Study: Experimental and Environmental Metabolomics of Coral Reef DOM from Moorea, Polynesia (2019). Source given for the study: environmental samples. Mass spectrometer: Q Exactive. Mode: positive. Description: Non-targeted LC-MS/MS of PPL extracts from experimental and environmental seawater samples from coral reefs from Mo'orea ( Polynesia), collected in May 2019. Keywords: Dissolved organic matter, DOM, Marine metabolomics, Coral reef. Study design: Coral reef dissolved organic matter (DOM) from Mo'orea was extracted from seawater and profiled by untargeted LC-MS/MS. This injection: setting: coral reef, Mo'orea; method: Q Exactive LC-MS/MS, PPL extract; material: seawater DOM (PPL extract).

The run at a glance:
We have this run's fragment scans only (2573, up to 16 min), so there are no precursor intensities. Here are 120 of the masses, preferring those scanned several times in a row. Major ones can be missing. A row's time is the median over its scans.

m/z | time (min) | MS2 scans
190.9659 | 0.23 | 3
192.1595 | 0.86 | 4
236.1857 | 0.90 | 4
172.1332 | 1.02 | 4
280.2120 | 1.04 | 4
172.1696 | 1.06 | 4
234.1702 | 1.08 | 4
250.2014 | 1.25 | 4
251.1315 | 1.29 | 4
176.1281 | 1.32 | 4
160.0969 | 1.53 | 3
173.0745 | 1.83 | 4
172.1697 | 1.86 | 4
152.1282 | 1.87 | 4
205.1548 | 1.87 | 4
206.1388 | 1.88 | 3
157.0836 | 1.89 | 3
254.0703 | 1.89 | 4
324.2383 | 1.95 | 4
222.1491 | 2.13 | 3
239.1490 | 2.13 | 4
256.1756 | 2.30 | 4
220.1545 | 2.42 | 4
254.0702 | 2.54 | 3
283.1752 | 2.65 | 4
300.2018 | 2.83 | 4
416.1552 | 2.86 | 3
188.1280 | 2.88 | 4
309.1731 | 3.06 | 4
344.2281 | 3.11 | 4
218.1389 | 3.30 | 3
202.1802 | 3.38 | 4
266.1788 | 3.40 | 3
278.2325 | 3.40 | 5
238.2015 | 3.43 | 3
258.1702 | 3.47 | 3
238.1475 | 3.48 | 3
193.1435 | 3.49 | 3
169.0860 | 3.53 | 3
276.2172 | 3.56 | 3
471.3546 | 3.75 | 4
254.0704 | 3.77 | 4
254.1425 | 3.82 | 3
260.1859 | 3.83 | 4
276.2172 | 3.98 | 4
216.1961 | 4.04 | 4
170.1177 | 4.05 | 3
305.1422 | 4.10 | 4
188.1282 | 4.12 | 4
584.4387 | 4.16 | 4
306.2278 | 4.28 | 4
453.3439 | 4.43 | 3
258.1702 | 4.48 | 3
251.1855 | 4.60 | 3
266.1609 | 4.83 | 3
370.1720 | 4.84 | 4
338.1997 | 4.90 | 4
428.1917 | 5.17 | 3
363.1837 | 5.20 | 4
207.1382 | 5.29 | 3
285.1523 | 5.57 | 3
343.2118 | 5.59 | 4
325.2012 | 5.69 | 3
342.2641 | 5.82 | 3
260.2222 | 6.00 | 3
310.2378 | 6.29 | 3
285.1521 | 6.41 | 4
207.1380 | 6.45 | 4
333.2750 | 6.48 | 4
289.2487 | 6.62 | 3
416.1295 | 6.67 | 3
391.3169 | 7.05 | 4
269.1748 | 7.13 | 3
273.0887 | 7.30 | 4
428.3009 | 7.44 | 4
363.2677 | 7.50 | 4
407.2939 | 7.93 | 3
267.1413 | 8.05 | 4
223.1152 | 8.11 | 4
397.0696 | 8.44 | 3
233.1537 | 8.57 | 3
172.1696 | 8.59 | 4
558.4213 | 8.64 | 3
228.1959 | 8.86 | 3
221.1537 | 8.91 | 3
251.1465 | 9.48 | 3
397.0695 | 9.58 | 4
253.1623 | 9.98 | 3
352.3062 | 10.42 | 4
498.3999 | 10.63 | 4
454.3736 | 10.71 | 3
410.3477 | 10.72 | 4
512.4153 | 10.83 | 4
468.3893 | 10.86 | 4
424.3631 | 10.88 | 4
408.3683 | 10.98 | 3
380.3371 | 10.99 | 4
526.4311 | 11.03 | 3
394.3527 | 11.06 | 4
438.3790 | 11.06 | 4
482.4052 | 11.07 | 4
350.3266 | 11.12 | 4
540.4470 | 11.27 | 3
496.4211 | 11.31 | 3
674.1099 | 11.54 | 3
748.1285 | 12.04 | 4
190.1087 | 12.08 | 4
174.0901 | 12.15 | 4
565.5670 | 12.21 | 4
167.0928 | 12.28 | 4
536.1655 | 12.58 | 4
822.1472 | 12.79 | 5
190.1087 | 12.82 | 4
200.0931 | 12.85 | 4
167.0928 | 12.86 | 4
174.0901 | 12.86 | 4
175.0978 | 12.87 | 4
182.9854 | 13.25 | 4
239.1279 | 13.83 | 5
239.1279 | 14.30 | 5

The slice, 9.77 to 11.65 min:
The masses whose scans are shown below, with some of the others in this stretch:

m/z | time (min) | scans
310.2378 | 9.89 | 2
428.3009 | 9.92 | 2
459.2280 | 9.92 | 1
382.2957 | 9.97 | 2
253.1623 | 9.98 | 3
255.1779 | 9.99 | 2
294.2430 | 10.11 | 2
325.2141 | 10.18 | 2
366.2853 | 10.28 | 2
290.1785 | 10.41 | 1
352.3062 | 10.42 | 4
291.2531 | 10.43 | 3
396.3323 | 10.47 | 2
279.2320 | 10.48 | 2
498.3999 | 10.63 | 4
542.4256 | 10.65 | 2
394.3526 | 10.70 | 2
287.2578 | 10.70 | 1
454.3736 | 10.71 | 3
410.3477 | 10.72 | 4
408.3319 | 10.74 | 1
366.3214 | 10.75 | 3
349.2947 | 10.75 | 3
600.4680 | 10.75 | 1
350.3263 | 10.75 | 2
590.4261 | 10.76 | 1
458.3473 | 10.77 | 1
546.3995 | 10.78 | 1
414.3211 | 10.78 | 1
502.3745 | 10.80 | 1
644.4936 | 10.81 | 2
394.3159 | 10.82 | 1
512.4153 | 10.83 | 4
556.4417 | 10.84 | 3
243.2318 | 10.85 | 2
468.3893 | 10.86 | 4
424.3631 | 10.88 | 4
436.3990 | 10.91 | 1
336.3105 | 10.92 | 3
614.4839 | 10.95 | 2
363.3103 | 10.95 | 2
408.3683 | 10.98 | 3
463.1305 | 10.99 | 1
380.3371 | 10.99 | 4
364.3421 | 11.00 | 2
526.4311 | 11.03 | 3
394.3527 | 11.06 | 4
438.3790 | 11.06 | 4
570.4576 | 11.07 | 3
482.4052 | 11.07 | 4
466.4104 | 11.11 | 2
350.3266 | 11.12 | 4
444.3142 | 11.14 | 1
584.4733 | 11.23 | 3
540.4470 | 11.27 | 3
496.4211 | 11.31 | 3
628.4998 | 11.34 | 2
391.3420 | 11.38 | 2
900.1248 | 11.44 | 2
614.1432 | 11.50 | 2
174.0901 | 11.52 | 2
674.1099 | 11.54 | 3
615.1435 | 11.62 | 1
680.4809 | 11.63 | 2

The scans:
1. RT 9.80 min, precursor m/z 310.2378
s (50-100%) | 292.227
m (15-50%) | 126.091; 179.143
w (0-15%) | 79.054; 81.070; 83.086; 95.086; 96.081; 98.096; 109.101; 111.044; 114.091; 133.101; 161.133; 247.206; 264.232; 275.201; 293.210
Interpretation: Ion formula C18H32NO3+; adduct and structure open.
Annotated peaks: 292.227 C18H30NO2+; 275.201 C18H27O2+; 264.232 C17H30NO+; 179.143 C12H19O+; 126.091 C7H12NO+; 114.091 C6H12NO+; 98.096 C6H12N+; 96.081 C6H10N+; 95.086 C7H11+; 81.070 C6H9+

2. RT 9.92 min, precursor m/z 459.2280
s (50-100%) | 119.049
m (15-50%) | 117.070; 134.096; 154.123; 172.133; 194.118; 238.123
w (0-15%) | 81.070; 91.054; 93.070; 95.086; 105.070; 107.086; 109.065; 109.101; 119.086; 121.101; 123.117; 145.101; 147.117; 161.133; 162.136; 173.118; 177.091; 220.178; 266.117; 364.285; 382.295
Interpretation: Ion C28H31N2O4+, likely [M+H]+ of C28H30N2O4; structure open. Class: Carboxylic acids and derivatives.
Annotated peaks: 266.117 C17H16NO2+; 238.123 C16H16NO+; 194.118 C11H16NO2+; 177.091 C11H13O2+; 173.118 C9H17O3+; 172.133 C9H18NO2+; 161.133 C12H17+; 154.123 C9H16NO+; 147.117 C11H15+; 145.101 C11H13+; 134.096 C9H12N+; 123.117 C9H15+; 121.101 C9H13+; 119.086 C9H11+; 119.049 C8H7O+; 117.070 C9H9+; 109.101 C8H13+; 109.065 C7H9O+; 107.086 C8H11+; 105.070 C8H9+; 95.086 C7H11+; 93.070 C7H9+; 91.054 C7H7+; 81.070 C6H9+

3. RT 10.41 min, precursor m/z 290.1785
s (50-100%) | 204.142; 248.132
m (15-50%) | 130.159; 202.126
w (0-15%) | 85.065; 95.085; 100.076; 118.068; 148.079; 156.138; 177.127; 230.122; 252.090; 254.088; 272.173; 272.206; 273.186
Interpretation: Ion C14H28NO3S+, likely [M+H]+ of C14H27NO3S; structure open.
Annotated peaks: 248.132 C11H22NO3S+; 204.142 C10H22NOS+; 202.126 C10H20NOS+; 148.079 C6H14NOS+; 130.159 C8H20N+; 118.068 C5H12NS+; 100.076 C5H10NO+

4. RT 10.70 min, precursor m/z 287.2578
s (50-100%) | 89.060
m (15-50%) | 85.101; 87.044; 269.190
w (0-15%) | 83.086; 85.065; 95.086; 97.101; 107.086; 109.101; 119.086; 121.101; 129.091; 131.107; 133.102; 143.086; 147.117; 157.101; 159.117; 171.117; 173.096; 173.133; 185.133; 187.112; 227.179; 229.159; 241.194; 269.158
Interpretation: Tentative composition C17H35O3+.
Structure candidates for C17H34O3 [M+H]+, most likely first: 1-[2-(2-prop-2-enoxyethoxy)ethoxy]decane, C=CCOCCOCCOCCCCCCCCCC (0.44); not listed (0.56)
Annotated peaks: 147.117 C11H15+; 133.102 C10H13+; 131.107 C7H15O2+; 129.091 C7H13O2+; 121.101 C9H13+; 119.086 C9H11+; 109.101 C8H13+; 107.086 C8H11+; 97.101 C7H13+; 95.086 C7H11+; 87.044 C4H7O2+; 85.101 C6H13+; 85.065 C5H9O+; 83.086 C6H11+

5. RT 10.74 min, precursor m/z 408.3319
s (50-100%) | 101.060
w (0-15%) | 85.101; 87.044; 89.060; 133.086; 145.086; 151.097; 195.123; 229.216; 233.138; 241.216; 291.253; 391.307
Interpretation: Ion formula C21H46NO6+; adduct and structure open.
Annotated peaks: 145.086 C7H13O3+; 101.060 C5H9O2+; 85.101 C6H13+

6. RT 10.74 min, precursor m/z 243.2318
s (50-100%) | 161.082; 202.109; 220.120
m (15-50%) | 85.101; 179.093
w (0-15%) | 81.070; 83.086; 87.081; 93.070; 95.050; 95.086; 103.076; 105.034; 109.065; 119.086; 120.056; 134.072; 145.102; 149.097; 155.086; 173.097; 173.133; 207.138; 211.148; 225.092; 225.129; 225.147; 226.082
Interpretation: Ion C15H31O2+, likely [M+H]+ of C15H30O2; structure open. Much of the strong signal is not assigned to this ion.

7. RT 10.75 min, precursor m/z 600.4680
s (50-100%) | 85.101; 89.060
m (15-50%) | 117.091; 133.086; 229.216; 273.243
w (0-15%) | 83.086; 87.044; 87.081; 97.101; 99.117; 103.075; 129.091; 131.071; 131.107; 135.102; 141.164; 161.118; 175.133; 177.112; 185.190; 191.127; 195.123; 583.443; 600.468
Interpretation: [M+NH4]+ of C30H62O10; probably Polidocanol, CCCCCCCCCCCCOCCOCCOCCOCCOCCOCCOCCOCCOCCO or a near isomer.
Annotated peaks: 600.468 C30H66NO10+ precursor; 273.243 C16H33O3+; 229.216 C14H29O2+; 185.190 C12H25O+; 177.112 C8H17O4+; 175.133 C9H19O3+; 141.164 C10H21+; 133.086 C6H13O3+; 131.107 C7H15O2+; 117.091 C6H13O2+; 99.117 C7H15+; 89.060 C4H9O2+; 87.081 C5H11O+; 87.044 C4H7O2+; 85.101 C6H13+; 83.086 C6H11+

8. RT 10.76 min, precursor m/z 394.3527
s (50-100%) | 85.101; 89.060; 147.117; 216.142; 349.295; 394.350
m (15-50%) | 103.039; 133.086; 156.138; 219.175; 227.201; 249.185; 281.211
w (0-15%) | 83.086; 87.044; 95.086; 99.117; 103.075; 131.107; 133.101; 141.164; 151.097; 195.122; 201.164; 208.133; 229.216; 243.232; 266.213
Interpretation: Precursor loses C2H7N to 349.295. Small ions: 156.138 C9H18NO+, 151.097 C6H15O4+, 147.117 C11H15+, 141.164 C10H21+, 133.101 C10H13+, 133.086 C6H13O3+, 131.107 C7H15O2+, 103.075 C5H11O2+, 103.039 C4H7O3+, 99.117 C7H15+, 95.086 C7H11+, 89.060 C4H9O2+, 87.044 C4H7O2+, 85.101 C6H13+, 83.086 C6H11+. Often a marker: 133.086 (polyethylene glycol unit), 89.060 (polyethylene glycol unit); isomers are possible.

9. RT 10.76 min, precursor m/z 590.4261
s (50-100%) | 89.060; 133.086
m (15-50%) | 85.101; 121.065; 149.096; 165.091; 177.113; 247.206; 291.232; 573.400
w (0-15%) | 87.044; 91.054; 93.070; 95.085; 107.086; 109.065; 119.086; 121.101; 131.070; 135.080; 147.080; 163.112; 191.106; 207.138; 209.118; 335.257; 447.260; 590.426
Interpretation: Tentatively CCCCCCCCCc1ccc(OCCOCCOCCOCCOCCOCCOCCOCCO)cc1 or a related isomer (C31H56O9, [M+NH4]+). Class: Phenol ethers.
Structure candidates for C31H56O9 [M+NH4]+, most likely first: CCCCCCCCCc1ccc(OCCOCCOCCOCCOCCOCCOCCOCCO)cc1 (0.30); CCCCCCC(C)(C)c1ccc(OCCOCCOCCOCCOCCOCCOCCOCCO)cc1 (0.20); not listed (0.50)
Annotated peaks: 590.426 C31H60NO9+ precursor; 573.400 C31H57O9+; 447.260 C22H39O9+; 291.232 C19H31O2+; 247.206 C17H27O+; 209.118 C12H17O3+; 191.106 C12H15O2+; 165.091 C10H13O2+; 163.112 C11H15O+; 149.096 C10H13O+; 147.080 C10H11O+; 135.080 C9H11O+; 131.070 C6H11O3+; 121.065 C8H9O+; 107.086 C8H11+; 93.070 C7H9+; 91.054 C7H7+; 87.044 C4H7O2+; 85.101 C6H13+

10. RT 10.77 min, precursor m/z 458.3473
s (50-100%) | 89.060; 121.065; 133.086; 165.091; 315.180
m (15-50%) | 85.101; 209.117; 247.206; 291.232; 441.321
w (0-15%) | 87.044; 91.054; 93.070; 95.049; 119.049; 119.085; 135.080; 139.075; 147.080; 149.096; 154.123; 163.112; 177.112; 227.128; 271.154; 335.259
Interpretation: Ion C25H48NO6+, likely [M+NH4]+ of C25H44O6; structure open. Class: Benzene and substituted derivatives.
Structure candidates for C25H44O6 [M+NH4]+, most likely first: CCCCCCC(C)(C)c1ccc(OCCOCCOCCOCCOCCO)cc1 (0.28); CCCCCCCCCc1ccc(OCCOCCOCCOCCOCCO)cc1 (0.14); not listed (0.58)
Annotated peaks: 441.321 C25H45O6+; 315.180 C16H27O6+; 271.154 C14H23O5+; 247.206 C17H27O+; 227.128 C12H19O4+; 209.117 C12H17O3+; 165.091 C10H13O2+; 147.080 C10H11O+; 121.065 C8H9O+; 93.070 C7H9+; 87.044 C4H7O2+; 85.101 C6H13+

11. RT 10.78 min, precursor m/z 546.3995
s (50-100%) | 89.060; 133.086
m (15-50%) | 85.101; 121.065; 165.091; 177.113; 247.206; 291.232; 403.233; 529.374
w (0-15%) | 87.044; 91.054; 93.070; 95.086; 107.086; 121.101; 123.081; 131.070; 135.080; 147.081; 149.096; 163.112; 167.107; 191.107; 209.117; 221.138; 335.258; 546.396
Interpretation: Tentatively CCCCCCCCCc1ccc(OCCOCCOCCOCCOCCOCCOCCO)cc1 or a related isomer (C29H52O8, [M+NH4]+). Class: Benzene and substituted derivatives.
Structure candidates for C29H52O8 [M+NH4]+, most likely first: CCCCCCCCCc1ccc(OCCOCCOCCOCCOCCOCCOCCO)cc1 (0.22); CCCCCCC(C)(C)c1ccc(OCCOCCOCCOCCOCCOCCOCCO)cc1 (0.18); not listed (0.60)
Annotated peaks: 546.396 C29H56NO8+ precursor; 529.374 C29H53O8+; 403.233 C20H35O8+; 291.232 C19H31O2+; 247.206 C17H27O+; 209.117 C12H17O3+; 165.091 C10H13O2+; 163.112 C11H15O+; 149.096 C10H13O+; 147.081 C10H11O+; 135.080 C9H11O+; 121.065 C8H9O+; 107.086 C8H11+; 93.070 C7H9+; 87.044 C4H7O2+; 85.101 C6H13+

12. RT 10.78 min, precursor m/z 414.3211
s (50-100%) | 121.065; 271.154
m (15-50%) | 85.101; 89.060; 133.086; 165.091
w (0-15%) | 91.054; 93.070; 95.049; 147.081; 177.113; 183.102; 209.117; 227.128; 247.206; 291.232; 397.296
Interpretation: Ion C23H44NO5+, likely [M+NH4]+ of C23H40O5; structure open.
Annotated peaks: 397.296 C23H41O5+; 271.154 C14H23O5+; 209.117 C12H17O3+; 183.102 C10H15O3+; 165.091 C10H13O2+; 147.081 C10H11O+; 121.065 C8H9O+; 93.070 C7H9+; 85.101 C6H13+

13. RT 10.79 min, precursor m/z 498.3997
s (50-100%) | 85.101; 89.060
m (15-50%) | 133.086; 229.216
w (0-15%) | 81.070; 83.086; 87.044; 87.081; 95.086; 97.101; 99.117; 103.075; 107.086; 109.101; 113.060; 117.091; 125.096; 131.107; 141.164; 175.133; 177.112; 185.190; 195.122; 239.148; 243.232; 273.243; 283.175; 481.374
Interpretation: Tentatively CCCCCCCCCCCOCCOCCOCCOCCOCCOCCOCCO or a related isomer (C25H52O8, [M+NH4]+).
Annotated peaks: 481.374 C25H53O8+; 283.175 C12H27O7+; 273.243 C16H33O3+; 229.216 C14H29O2+; 195.122 C8H19O5+; 185.190 C12H25O+; 177.112 C8H17O4+; 141.164 C10H21+; 133.086 C6H13O3+; 131.107 C7H15O2+; 117.091 C6H13O2+; 99.117 C7H15+; 89.060 C4H9O2+; 87.081 C5H11O+; 87.044 C4H7O2+; 85.101 C6H13+; 83.086 C6H11+

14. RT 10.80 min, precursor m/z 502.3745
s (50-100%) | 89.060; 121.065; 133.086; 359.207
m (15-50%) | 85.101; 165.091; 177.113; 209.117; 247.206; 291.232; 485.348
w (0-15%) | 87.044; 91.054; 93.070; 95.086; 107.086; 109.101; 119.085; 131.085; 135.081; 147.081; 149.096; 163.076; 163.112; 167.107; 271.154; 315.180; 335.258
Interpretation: Ion C27H52NO7+, likely [M+NH4]+ of C27H48O7; structure open. Class: Benzene and substituted derivatives.
Structure candidates for C27H48O7 [M+NH4]+, most likely first: CCCCCCC(C)(C)c1ccc(OCCOCCOCCOCCOCCOCCO)cc1 (0.21); CCCCCCCCCc1ccc(OCCOCCOCCOCCOCCOCCO)cc1 (0.14); not listed (0.65)
Annotated peaks: 485.348 C27H49O7+; 359.207 C18H31O7+; 315.180 C16H27O6+; 271.154 C14H23O5+; 247.206 C17H27O+; 209.117 C12H17O3+; 167.107 C10H15O2+; 165.091 C10H13O2+; 163.112 C11H15O+; 149.096 C10H13O+; 147.081 C10H11O+; 135.081 C9H11O+; 131.085 C10H11+; 121.065 C8H9O+; 119.085 C9H11+; 109.101 C8H13+; 107.086 C8H11+; 95.086 C7H11+; 93.070 C7H9+; 87.044 C4H7O2+; 85.101 C6H13+

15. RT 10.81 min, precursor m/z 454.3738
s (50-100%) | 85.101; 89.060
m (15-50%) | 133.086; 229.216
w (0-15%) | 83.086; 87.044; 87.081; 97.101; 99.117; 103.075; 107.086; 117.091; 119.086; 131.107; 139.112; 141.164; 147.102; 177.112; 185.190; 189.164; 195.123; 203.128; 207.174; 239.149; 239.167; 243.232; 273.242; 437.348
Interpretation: Tentatively CCCCCCCCCCCOCCOCCOCCOCCOCCOCCO or a related isomer (C23H48O7, [M+NH4]+).
Annotated peaks: 437.348 C23H49O7+; 243.232 C15H31O2+; 239.149 C10H23O6+; 229.216 C14H29O2+; 207.174 C14H23O+; 203.128 C10H19O4+; 195.123 C8H19O5+; 189.164 C14H21+; 185.190 C12H25O+; 177.112 C8H17O4+; 141.164 C10H21+; 139.112 C9H15O+; 133.086 C6H13O3+; 131.107 C7H15O2+; 117.091 C6H13O2+; 103.075 C5H11O2+; 99.117 C7H15+; 89.060 C4H9O2+; 87.081 C5H11O+; 87.044 C4H7O2+; 85.101 C6H13+; 83.086 C6H11+

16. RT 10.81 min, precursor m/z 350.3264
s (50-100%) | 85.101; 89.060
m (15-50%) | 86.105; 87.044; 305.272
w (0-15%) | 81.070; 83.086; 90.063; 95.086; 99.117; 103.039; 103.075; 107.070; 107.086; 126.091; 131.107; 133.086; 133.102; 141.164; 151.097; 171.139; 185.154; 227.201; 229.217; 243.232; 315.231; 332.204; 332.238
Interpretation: Ion C19H44NO4+, likely [M+NH4]+ of C19H40O4; structure open.
Annotated peaks: 185.154 C11H21O2+; 171.139 C10H19O2+; 151.097 C6H15O4+; 141.164 C10H21+; 133.102 C10H13+; 131.107 C7H15O2+; 107.086 C8H11+; 107.070 C4H11O3+; 103.075 C5H11O2+; 103.039 C4H7O3+; 99.117 C7H15+; 95.086 C7H11+; 87.044 C4H7O2+; 85.101 C6H13+; 83.086 C6H11+; 81.070 C6H9+

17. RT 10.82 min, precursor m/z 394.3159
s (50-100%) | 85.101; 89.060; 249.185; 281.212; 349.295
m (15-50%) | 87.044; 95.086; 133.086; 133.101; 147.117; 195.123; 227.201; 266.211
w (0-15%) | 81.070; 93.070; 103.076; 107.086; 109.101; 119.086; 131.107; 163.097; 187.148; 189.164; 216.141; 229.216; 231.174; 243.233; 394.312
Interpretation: Ion C20H44NO6+, likely [M+NH4]+ of C20H40O6; structure open. This scan alone may not settle the call.
Structure candidates for C20H40O6 [M+NH4]+, most likely first: 2-[2-[2-(2-hydroxyethoxy)ethoxy]ethoxy]ethyl dodecanoate, CCCCCCCCCCCC(=O)OCCOCCOCCOCCO (0.19); not listed (0.81)
Annotated peaks: 394.312 C20H44NO6+ precursor; 349.295 C19H41O5+; 281.212 C17H29O3+; 229.216 C14H29O2+; 195.123 C8H19O5+; 189.164 C14H21+; 187.148 C14H19+; 163.097 C7H15O4+; 147.117 C11H15+; 133.101 C10H13+; 133.086 C6H13O3+; 131.107 C7H15O2+; 119.086 C9H11+; 109.101 C8H13+; 107.086 C8H11+; 103.076 C5H11O2+; 95.086 C7H11+; 93.070 C7H9+; 89.060 C4H9O2+; 87.044 C4H7O2+; 85.101 C6H13+; 81.070 C6H9+

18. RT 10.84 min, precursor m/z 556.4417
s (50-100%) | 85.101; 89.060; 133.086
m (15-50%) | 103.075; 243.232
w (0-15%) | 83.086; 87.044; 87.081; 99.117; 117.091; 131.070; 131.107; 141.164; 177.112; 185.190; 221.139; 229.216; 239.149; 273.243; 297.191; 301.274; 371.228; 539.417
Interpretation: Tentatively Octaethylene glycol monododecyl ether, CCCCCCCCCCCCOCCOCCOCCOCCOCCOCCOCCOCCO or a related isomer (C28H58O9, [M+NH4]+). Class: Organooxygen compounds.
Annotated peaks: 371.228 C16H35O9+; 243.232 C15H31O2+; 239.149 C10H23O6+; 229.216 C14H29O2+; 185.190 C12H25O+; 177.112 C8H17O4+; 141.164 C10H21+; 133.086 C6H13O3+; 131.107 C7H15O2+; 103.075 C5H11O2+; 99.117 C7H15+; 89.060 C4H9O2+; 87.081 C5H11O+; 87.044 C4H7O2+; 85.101 C6H13+; 83.086 C6H11+

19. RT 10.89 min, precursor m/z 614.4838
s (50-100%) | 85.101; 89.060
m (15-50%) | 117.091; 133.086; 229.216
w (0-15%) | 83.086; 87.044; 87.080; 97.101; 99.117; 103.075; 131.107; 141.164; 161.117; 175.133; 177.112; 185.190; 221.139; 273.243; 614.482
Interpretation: Ion C31H68NO10+, likely [M+NH4]+ of C31H64O10; structure open. Class: Organooxygen compounds.
Structure candidates for C31H64O10 [M+NH4]+, most likely first: CCCCCCCCCCOCCOCCOCCOCCOCCOCCOCCOCCOCCOC(C)C (0.18); not listed (0.82)
Annotated peaks: 614.482 C31H68NO10+ precursor; 273.243 C16H33O3+; 229.216 C14H29O2+; 185.190 C12H25O+; 177.112 C8H17O4+; 141.164 C10H21+; 133.086 C6H13O3+; 131.107 C7H15O2+; 117.091 C6H13O2+; 99.117 C7H15+; 89.060 C4H9O2+; 87.044 C4H7O2+; 85.101 C6H13+; 83.086 C6H11+

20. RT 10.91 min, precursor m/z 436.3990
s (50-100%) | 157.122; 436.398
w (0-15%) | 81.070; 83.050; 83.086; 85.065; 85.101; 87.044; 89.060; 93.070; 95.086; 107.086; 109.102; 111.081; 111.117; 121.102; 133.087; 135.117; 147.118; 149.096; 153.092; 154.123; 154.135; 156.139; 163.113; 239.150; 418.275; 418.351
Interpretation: Small ions: 157.122 C9H17O2+, 154.123 C9H16NO+, 95.086 C7H11+, 89.060 C4H9O2+.

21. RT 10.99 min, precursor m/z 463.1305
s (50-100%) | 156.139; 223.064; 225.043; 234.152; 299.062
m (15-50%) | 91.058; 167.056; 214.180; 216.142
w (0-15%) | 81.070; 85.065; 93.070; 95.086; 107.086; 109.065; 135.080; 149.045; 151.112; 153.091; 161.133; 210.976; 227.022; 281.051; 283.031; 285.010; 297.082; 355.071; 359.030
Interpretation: Reads as siloxane background ion.

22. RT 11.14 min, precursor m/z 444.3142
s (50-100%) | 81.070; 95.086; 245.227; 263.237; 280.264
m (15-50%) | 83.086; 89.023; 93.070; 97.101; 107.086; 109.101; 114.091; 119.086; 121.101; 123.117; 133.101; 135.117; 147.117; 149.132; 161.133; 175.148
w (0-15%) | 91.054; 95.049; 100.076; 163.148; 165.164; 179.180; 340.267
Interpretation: Formula C24H45NO4S ([M+H]+), rings plus double bonds: 3. No structure assigned.
Annotated peaks: 340.267 C20H38NOS+; 280.264 C18H34NO+; 263.237 C18H31O+; 245.227 C18H29+; 179.180 C13H23+; 175.148 C13H19+; 165.164 C12H21+; 163.148 C12H19+; 161.133 C12H17+; 149.132 C11H17+; 147.117 C11H15+; 135.117 C10H15+; 133.101 C10H13+; 123.117 C9H15+; 121.101 C9H13+; 119.086 C9H11+; 114.091 C6H12NO+; 109.101 C8H13+; 107.086 C8H11+; 100.076 C5H10NO+; 97.101 C7H13+; 95.086 C7H11+; 95.049 C6H7O+; 93.070 C7H9+; 91.054 C7H7+; 89.023 C3H5O3+; 83.086 C6H11+; 81.070 C6H9+

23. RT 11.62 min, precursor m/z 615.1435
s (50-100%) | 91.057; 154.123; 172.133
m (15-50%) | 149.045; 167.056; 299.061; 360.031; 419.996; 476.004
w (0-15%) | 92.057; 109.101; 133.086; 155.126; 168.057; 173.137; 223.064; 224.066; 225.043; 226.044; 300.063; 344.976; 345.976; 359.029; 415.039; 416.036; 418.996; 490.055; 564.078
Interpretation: Small ions: 172.133 C9H18NO2+, 154.123 C9H16NO+, 133.086 C6H13O3+, 109.101 C8H13+.

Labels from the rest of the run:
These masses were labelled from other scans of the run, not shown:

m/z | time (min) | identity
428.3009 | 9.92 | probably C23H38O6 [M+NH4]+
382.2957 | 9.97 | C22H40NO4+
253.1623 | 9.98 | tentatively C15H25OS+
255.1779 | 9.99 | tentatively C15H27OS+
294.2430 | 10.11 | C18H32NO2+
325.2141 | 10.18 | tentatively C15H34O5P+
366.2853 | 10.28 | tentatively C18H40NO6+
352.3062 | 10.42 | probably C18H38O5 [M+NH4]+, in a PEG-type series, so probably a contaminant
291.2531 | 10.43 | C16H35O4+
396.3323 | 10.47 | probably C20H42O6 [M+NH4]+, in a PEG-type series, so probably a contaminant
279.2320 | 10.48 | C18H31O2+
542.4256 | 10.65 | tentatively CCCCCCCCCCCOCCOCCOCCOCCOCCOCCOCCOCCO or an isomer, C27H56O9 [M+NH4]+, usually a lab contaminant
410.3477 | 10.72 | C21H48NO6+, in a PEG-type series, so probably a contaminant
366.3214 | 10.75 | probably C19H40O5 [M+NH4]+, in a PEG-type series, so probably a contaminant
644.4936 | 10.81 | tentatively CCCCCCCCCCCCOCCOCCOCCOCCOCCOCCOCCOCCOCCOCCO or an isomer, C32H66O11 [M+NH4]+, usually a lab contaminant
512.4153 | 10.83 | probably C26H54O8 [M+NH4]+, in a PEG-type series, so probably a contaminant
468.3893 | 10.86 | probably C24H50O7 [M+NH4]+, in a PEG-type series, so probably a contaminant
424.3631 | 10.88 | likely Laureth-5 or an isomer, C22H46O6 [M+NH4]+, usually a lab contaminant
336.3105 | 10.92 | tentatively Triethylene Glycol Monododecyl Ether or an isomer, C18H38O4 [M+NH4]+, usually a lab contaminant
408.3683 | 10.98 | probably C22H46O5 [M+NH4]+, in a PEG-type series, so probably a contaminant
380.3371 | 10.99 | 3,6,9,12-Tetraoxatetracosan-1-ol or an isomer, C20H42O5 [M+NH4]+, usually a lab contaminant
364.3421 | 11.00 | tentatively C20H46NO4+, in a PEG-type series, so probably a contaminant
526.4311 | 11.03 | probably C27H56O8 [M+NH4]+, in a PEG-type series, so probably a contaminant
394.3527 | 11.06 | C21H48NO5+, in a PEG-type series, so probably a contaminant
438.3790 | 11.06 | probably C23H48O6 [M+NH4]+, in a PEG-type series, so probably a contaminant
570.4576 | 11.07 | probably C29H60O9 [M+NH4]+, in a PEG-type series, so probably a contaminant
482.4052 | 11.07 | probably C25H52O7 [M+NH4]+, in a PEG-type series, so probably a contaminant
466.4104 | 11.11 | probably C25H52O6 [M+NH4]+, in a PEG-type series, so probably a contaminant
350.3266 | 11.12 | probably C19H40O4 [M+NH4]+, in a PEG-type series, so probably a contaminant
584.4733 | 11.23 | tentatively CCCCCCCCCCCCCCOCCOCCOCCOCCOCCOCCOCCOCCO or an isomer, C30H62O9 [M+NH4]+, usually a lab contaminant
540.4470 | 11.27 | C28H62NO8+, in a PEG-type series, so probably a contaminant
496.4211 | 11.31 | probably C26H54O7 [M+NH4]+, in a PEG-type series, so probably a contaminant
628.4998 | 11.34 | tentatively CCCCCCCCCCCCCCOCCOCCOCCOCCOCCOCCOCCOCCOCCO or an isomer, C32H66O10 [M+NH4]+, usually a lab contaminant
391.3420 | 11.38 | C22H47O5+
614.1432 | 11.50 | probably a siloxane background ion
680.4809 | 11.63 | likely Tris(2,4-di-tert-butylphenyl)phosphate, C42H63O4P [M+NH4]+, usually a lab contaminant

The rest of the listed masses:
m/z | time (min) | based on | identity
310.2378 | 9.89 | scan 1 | C18H32NO3+
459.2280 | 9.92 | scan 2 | probably C28H30N2O4 [M+H]+
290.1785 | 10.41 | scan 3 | probably C14H27NO3S [M+H]+
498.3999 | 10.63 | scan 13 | tentatively CCCCCCCCCCCOCCOCCOCCOCCOCCOCCOCCO or an isomer, C25H52O8 [M+NH4]+, usually a lab contaminant
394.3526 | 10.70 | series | probably an ethoxylated polymer, one of a series 44.026 Da apart in neutral mass
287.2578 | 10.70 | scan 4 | tentatively C17H35O3+
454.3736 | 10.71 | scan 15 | tentatively CCCCCCCCCCCOCCOCCOCCOCCOCCOCCO or an isomer, C23H48O7 [M+NH4]+, usually a lab contaminant
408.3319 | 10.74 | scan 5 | C21H46NO6+
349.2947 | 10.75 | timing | probably [M+H]+ of the molecule that gives 366.3214 (C19H40O5), in a PEG-type series, so probably a contaminant
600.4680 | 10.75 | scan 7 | likely Polidocanol or an isomer, C30H62O10 [M+NH4]+, usually a lab contaminant
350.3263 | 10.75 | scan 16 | probably C19H40O4 [M+NH4]+, in a PEG-type series, so probably a contaminant
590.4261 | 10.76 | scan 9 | tentatively CCCCCCCCCc1ccc(OCCOCCOCCOCCOCCOCCOCCOCCO)cc1 or an isomer, C31H56O9 [M+NH4]+, usually a lab contaminant
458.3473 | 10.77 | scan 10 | probably C25H44O6 [M+NH4]+, in a PEG-type series, so probably a contaminant
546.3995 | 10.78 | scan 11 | tentatively CCCCCCCCCc1ccc(OCCOCCOCCOCCOCCOCCOCCO)cc1 or an isomer, C29H52O8 [M+NH4]+, usually a lab contaminant
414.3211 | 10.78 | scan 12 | probably C23H40O5 [M+NH4]+, in a PEG-type series, so probably a contaminant
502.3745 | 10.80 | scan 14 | probably C27H48O7 [M+NH4]+, in a PEG-type series, so probably a contaminant
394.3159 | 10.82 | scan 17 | probably C20H40O6 [M+NH4]+
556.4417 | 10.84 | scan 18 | tentatively Octaethylene glycol monododecyl ether or an isomer, C28H58O9 [M+NH4]+, usually a lab contaminant
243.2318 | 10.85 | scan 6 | probably C15H30O2 [M+H]+ (the spectrum may be mixed)
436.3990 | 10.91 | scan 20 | no label
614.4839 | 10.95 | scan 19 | probably C31H64O10 [M+NH4]+, in a PEG-type series, so probably a contaminant
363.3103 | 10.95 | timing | probably [M+H]+ of the molecule that gives 380.3371 (3,6,9,12-Tetraoxatetracosan-1-ol or an isomer), usually a lab contaminant
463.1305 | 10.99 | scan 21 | probably a siloxane background ion
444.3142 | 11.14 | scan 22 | probably C24H45NO4S [M+H]+
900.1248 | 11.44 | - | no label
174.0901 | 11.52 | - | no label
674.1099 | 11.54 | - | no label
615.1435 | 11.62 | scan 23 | no label

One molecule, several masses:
- At 10.75 min, 2 masses probably come from one molecule, C19H40O5, in a PEG-type series, so probably a contaminant: 366.3214 [M+NH4]+ and 349.2947 [M+H]+.
- At 10.99 min, 2 masses probably come from one molecule, 3,6,9,12-Tetraoxatetracosan-1-ol or an isomer (C20H42O5), usually a lab contaminant: 380.3371 [M+NH4]+ and 363.3103 [M+H]+.